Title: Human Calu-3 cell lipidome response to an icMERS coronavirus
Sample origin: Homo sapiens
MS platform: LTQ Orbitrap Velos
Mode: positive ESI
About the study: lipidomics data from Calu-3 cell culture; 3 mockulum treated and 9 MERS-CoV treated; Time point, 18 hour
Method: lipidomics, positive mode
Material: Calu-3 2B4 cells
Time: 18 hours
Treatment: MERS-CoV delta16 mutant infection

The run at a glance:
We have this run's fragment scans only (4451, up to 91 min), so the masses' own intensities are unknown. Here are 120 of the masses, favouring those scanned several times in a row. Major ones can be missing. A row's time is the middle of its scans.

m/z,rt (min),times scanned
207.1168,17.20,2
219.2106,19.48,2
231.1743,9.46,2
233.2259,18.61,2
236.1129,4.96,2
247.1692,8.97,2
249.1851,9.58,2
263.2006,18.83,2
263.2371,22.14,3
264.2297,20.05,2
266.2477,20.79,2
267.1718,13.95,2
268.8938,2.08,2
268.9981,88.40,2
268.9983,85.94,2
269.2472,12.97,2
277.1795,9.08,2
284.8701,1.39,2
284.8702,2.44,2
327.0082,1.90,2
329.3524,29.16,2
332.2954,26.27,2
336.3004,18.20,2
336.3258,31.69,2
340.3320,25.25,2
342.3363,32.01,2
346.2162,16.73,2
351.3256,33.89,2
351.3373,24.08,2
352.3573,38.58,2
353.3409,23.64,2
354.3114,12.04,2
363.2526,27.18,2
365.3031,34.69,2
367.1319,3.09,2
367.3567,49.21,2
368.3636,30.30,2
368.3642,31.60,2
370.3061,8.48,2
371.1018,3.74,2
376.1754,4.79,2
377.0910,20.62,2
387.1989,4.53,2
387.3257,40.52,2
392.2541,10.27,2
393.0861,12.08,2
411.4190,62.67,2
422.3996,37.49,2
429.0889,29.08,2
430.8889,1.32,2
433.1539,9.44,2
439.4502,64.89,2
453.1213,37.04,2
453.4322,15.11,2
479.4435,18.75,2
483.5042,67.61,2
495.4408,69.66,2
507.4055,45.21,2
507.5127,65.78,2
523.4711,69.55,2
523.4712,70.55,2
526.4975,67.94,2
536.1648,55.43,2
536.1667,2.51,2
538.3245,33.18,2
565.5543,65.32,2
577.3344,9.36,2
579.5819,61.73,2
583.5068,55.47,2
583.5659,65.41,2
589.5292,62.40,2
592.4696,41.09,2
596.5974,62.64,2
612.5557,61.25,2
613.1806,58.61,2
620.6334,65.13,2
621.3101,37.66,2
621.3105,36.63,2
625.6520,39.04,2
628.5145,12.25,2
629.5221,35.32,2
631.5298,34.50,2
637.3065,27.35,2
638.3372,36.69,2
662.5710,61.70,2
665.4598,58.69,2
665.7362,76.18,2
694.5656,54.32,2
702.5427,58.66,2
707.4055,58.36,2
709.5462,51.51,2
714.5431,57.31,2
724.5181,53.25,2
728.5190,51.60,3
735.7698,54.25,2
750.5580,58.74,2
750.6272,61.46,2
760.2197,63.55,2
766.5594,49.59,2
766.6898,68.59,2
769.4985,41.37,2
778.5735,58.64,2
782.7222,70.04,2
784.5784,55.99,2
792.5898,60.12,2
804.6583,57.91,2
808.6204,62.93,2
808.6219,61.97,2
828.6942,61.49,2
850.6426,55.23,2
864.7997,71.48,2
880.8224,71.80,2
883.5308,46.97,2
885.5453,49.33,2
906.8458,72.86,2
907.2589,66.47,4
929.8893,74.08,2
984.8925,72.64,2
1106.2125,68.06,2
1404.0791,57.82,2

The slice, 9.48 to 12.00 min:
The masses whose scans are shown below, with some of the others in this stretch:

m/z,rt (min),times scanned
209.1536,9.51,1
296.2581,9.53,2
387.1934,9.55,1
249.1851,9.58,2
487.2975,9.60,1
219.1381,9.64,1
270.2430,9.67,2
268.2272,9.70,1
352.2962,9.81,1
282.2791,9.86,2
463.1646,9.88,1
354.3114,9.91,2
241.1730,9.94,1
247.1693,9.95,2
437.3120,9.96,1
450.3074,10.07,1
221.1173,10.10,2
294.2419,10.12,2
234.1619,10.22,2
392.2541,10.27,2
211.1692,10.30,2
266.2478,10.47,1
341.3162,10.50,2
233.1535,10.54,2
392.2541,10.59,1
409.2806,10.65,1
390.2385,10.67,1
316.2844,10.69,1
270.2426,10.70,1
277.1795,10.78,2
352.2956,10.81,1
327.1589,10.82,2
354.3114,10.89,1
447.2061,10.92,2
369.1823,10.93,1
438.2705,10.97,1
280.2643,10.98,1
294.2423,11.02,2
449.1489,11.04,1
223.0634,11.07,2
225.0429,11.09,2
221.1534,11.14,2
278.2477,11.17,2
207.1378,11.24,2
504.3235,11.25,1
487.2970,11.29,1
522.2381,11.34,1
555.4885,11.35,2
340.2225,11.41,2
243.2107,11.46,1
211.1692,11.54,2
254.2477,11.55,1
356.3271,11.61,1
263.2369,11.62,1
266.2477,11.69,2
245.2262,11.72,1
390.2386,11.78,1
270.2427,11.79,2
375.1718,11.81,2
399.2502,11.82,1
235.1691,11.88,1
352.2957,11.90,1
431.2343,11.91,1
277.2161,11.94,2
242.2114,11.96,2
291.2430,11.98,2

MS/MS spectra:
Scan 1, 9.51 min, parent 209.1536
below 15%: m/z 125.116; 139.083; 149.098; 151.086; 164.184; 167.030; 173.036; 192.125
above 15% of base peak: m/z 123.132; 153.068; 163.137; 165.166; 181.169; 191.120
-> Ion formula C13H21O2+; adduct and structure open. This scan alone may not settle the call. Some main peaks are unassigned, so the spectrum may be mixed.

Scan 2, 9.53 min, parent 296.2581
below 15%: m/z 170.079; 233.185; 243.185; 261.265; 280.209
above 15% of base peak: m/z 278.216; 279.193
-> Ion formula C18H34NO2+; adduct and structure open. This scan alone may not settle the call. Some main peaks are unassigned, so the spectrum may be mixed.

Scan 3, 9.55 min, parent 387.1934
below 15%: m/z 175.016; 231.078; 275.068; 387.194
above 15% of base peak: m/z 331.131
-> Losses from the precursor: C4H8 to 331.131. Tentative formulas, best first: C19H32O6P+ 0.25.

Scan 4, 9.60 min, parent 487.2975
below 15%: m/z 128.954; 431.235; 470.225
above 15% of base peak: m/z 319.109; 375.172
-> [M+H]+ of C29H43O4P; best candidate, uncertain: CC(C)(C)c1cc2c(c(C(C)(C)C)c1)OP(=O)(O)Oc1c(cc(C(C)(C)C)cc1C(C)(C)C)C2. (p = 0.52). Class: Organic phosphoric acids and derivatives.
Candidates for C29H43O4P [M+H]+, with the chance of each: 0.52 CC(C)(C)c1cc2c(c(C(C)(C)C)c1)OP(=O)(O)Oc1c(cc(C(C)(C)C)cc1C(C)(C)C)C2 | 0.48 not listed
Fragment ions: 431.235 C25H36O4P+ (loss of C4H8) | 375.172 C21H28O4P+ | 319.109 C17H20O4P+

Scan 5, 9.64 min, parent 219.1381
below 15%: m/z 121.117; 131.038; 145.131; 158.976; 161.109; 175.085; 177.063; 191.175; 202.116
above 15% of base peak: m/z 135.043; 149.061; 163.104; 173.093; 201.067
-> Ion formula C14H19O2+; adduct and structure open. This scan alone may not settle the call. Some main peaks are unassigned, so the spectrum may be mixed.

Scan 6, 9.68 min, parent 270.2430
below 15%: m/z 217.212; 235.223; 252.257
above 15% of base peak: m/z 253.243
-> Best ion formula, uncertain: C16H32NO2+. Some main peaks are unassigned, so the spectrum may be mixed.

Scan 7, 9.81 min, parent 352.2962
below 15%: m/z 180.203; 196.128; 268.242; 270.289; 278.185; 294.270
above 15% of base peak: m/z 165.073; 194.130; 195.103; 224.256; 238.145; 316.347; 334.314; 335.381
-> Best ion formula, uncertain: C20H38N3O2+. This scan alone may not settle the call. Some main peaks are unassigned, so the spectrum may be mixed.

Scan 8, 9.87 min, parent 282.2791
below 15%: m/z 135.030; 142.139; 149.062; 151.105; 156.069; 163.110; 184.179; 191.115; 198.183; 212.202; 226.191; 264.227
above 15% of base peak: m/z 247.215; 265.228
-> Ion formula C18H36NO+; adduct and structure open. This scan alone may not settle the call. Some main peaks are unassigned, so the spectrum may be mixed.

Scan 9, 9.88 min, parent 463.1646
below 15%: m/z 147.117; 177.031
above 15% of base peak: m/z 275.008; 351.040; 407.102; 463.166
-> Losses from the precursor: C4H8 to 407.102. Tentative formulas, best first: C20H33O8P2+ 0.31.

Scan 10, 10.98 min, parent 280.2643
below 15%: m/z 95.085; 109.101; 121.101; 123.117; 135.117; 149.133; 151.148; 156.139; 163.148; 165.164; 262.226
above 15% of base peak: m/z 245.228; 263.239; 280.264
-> Best ion formula, uncertain: C18H34NO+.

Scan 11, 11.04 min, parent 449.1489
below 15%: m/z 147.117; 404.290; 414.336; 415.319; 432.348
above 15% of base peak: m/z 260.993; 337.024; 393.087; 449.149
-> Losses from the precursor: C4H8 to 393.087. Tentative formulas, best first: C20H25N4O6S+ 0.37.

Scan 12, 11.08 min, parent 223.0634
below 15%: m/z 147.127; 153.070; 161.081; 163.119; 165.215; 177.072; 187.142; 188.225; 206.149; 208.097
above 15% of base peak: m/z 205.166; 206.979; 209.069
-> Likely siloxane background ion. This scan alone may not settle the call. (p = 0.93)

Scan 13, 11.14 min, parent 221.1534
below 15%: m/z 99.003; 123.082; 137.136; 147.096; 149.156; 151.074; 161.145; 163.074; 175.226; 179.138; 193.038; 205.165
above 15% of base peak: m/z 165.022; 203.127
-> Ion formula C14H21O2+; adduct and structure open. This scan alone may not settle the call. Some main peaks are unassigned, so the spectrum may be mixed.

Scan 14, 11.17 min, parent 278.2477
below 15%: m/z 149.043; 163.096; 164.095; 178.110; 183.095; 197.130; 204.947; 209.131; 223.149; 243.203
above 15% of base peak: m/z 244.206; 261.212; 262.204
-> Best ion formula, uncertain: C18H32NO+. This scan alone may not settle the call. Some main peaks are unassigned, so the spectrum may be mixed.

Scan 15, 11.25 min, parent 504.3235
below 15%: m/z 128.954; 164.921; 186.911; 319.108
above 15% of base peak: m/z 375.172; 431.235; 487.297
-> Best ion formula, uncertain: C29H47NO4P+. (p = 0.59).
Candidates for C29H43O4P [M+NH4]+, with the chance of each: 0.47 CC(C)(C)c1cc2c(c(C(C)(C)C)c1)OP(=O)(O)Oc1c(cc(C(C)(C)C)cc1C(C)(C)C)C2 | 0.53 not listed
Fragment ions: 487.297 C29H44O4P+ (loss of NH3) | 431.235 C25H36O4P+ (loss of C4H11N) | 375.172 C21H28O4P+

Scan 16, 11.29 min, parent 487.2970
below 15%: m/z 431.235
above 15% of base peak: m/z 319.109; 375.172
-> [M+H]+ of C29H43O4P; best candidate, uncertain: CC(C)(C)c1cc2c(c(C(C)(C)C)c1)OP(=O)(O)Oc1c(cc(C(C)(C)C)cc1C(C)(C)C)C2. (p = 0.53). Class: Organic phosphoric acids and derivatives.
Candidates for C29H43O4P [M+H]+, with the chance of each: 0.53 CC(C)(C)c1cc2c(c(C(C)(C)C)c1)OP(=O)(O)Oc1c(cc(C(C)(C)C)cc1C(C)(C)C)C2 | 0.04 CC(C)(C)c1ccc2c(C(C)(C)C)c1Cc1c(C(C)(C)C)ccc(c1C(C)(C)C)OP(=O)(O)O2 | 0.04 COP1(=O)Oc2c(cc(C(C)(C)C)cc2C(C)(C)C)-c2cc(C(C)(C)C)cc(C(C)(C)C)c2O1 | 0.04 CC(C)(C)c1cc2c(c(C(C)(C)C)c1)Cc1c(cc(C(C)(C)C)cc1C(C)(C)C)OP(=O)(O)O2 | 0.35 not listed
Fragment ions: 431.235 C25H36O4P+ (loss of C4H8) | 375.172 C21H28O4P+ | 319.109 C17H20O4P+

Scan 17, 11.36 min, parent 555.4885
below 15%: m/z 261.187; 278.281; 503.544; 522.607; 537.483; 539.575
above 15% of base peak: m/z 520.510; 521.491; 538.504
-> Best ion formula, uncertain: C36H63N2O2+. This scan alone may not settle the call. Some main peaks are unassigned, so the spectrum may be mixed.

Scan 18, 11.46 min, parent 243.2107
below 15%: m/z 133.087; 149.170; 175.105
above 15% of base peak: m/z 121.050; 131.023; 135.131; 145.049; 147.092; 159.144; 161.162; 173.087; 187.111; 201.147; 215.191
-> Ion formula C18H27+; adduct and structure open. This scan alone may not settle the call. Some main peaks are unassigned, so the spectrum may be mixed.

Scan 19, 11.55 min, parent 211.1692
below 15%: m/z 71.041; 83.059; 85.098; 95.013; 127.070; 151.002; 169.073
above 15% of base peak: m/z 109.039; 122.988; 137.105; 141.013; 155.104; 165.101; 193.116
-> Best ion formula, uncertain: C13H23O2+. This scan alone may not settle the call. Some main peaks are unassigned, so the spectrum may be mixed.

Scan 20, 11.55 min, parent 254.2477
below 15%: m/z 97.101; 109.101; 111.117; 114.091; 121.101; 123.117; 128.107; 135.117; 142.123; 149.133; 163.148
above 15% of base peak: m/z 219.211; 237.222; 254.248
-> A weak lead: FA 16:1 amide, C16H31NO, [M+H]+. (p = 0.54).
Fragment ions: 254.248 C16H32NO+ (precursor) | 237.222 C16H29O+ (loss of NH3) | 219.211 C16H27+ (loss of H2O + NH3) | 142.123 C8H16NO+ | 135.117 C10H15+ | 128.107 C7H14NO+ | 123.117 C9H15+ | 121.101 C9H13+ | 114.091 C6H12NO+ | 111.117 C8H15+ | 109.101 C8H13+ | 97.101 C7H13+

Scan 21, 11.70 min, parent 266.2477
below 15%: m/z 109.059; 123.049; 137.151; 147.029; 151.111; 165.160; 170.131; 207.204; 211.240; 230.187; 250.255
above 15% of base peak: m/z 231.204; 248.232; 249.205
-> Best ion formula, uncertain: C17H32NO+. Some main peaks are unassigned, so the spectrum may be mixed.

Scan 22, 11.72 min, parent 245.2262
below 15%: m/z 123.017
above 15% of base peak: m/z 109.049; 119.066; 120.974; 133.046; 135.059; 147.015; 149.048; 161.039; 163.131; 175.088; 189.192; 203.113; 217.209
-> Ion formula C18H29+; adduct and structure open. This scan alone may not settle the call. Some main peaks are unassigned, so the spectrum may be mixed.

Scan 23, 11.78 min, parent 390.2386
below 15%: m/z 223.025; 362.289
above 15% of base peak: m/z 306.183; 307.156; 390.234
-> Tentative formulas, best first: C21H32N3O4+ 0.24.

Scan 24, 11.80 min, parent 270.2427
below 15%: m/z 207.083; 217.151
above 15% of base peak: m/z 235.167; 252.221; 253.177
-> Best ion formula, uncertain: C16H32NO2+. This scan alone may not settle the call. Some main peaks are unassigned, so the spectrum may be mixed.

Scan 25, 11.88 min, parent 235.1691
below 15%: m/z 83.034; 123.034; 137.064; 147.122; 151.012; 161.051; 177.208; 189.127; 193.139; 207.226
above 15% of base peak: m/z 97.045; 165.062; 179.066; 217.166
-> Ion formula C15H23O2+; adduct and structure open. This scan alone may not settle the call. Some main peaks are unassigned, so the spectrum may be mixed.

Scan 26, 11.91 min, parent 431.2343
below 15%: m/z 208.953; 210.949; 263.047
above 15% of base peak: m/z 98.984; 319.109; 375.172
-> Losses from the precursor: C4H8 to 375.172. Tentative formulas, best first: C25H36O4P+ 0.36.

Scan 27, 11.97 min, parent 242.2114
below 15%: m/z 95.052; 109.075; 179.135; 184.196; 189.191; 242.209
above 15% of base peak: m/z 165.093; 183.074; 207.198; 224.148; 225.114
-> Best ion formula, uncertain: C14H28NO2+. Some main peaks are unassigned, so the spectrum may be mixed.

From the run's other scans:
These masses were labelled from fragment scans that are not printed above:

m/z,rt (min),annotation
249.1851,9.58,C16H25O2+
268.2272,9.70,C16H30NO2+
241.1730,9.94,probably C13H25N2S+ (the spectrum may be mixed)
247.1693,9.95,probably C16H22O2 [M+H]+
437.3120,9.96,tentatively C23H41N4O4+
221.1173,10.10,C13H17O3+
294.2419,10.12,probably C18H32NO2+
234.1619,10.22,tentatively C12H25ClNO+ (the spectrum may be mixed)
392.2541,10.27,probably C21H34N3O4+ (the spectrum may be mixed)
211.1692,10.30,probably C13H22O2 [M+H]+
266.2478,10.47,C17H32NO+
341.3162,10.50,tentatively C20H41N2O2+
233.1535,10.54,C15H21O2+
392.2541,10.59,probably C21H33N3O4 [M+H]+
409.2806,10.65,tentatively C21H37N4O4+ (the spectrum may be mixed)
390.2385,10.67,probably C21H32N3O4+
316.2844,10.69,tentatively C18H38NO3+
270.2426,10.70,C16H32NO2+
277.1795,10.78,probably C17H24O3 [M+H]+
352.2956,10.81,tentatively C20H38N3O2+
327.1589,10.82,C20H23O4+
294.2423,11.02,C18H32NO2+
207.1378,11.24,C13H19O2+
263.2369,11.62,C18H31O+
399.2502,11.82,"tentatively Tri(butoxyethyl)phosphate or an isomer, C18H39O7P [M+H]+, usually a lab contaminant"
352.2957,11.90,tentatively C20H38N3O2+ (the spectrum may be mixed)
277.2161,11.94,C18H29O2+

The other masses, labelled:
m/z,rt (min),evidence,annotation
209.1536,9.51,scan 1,probably C13H21O2+ (the spectrum may be mixed)
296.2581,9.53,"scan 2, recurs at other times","probably C18H34NO2+ (the spectrum may be mixed) (perhaps background, or a peak's tail)"
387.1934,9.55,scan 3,not assigned
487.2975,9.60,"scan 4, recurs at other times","tentatively CC(C)(C)c1cc2c(c(C(C)(C)C)c1)OP(=O)(O)Oc1c(cc(C(C)(C)C)cc1C(C)(C)C)C2, C29H43O4P [M+H]+, usually a lab contaminant (perhaps background, or a peak's tail)"
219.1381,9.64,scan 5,probably C14H19O2+ (the spectrum may be mixed)
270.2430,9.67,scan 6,tentatively C16H32NO2+ (the spectrum may be mixed)
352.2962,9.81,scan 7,tentatively C20H38N3O2+ (the spectrum may be mixed)
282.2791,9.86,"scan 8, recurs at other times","probably C18H36NO+ (the spectrum may be mixed) (perhaps background, or a peak's tail)"
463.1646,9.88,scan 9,not assigned
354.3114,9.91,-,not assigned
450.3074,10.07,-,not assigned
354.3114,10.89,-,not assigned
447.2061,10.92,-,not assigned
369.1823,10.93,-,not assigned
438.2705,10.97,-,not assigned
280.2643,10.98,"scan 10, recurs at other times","tentatively C18H34NO+ (perhaps background, or a peak's tail)"
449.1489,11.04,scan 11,not assigned
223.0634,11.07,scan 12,probably a siloxane background ion
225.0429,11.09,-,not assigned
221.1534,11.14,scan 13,probably C14H21O2+ (the spectrum may be mixed)
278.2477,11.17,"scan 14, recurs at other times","tentatively C18H32NO+ (the spectrum may be mixed) (perhaps background, or a peak's tail)"
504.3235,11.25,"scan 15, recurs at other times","tentatively C29H47NO4P+ (perhaps background, or a peak's tail)"
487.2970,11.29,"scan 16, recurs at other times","tentatively CC(C)(C)c1cc2c(c(C(C)(C)C)c1)OP(=O)(O)Oc1c(cc(C(C)(C)C)cc1C(C)(C)C)C2, C29H43O4P [M+H]+, usually a lab contaminant (perhaps background, or a peak's tail)"
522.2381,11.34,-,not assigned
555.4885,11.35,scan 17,tentatively C36H63N2O2+ (the spectrum may be mixed)
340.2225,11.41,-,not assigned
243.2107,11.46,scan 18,probably C18H27+ (the spectrum may be mixed)
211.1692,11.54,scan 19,tentatively C13H23O2+ (the spectrum may be mixed)
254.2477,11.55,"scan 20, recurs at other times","tentatively FA 16:1 amide, C16H31NO [M+H]+ (perhaps background, or a peak's tail)"
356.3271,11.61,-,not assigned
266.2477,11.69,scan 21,tentatively C17H32NO+ (the spectrum may be mixed)
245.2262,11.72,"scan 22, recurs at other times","probably C18H29+ (the spectrum may be mixed) (perhaps background, or a peak's tail)"
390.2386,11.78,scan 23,not assigned
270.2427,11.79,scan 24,tentatively C16H32NO2+ (the spectrum may be mixed)
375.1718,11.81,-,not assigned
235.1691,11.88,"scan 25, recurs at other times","probably C15H23O2+ (the spectrum may be mixed) (perhaps background, or a peak's tail)"
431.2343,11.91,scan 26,not assigned
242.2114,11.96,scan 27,tentatively C14H28NO2+ (the spectrum may be mixed)
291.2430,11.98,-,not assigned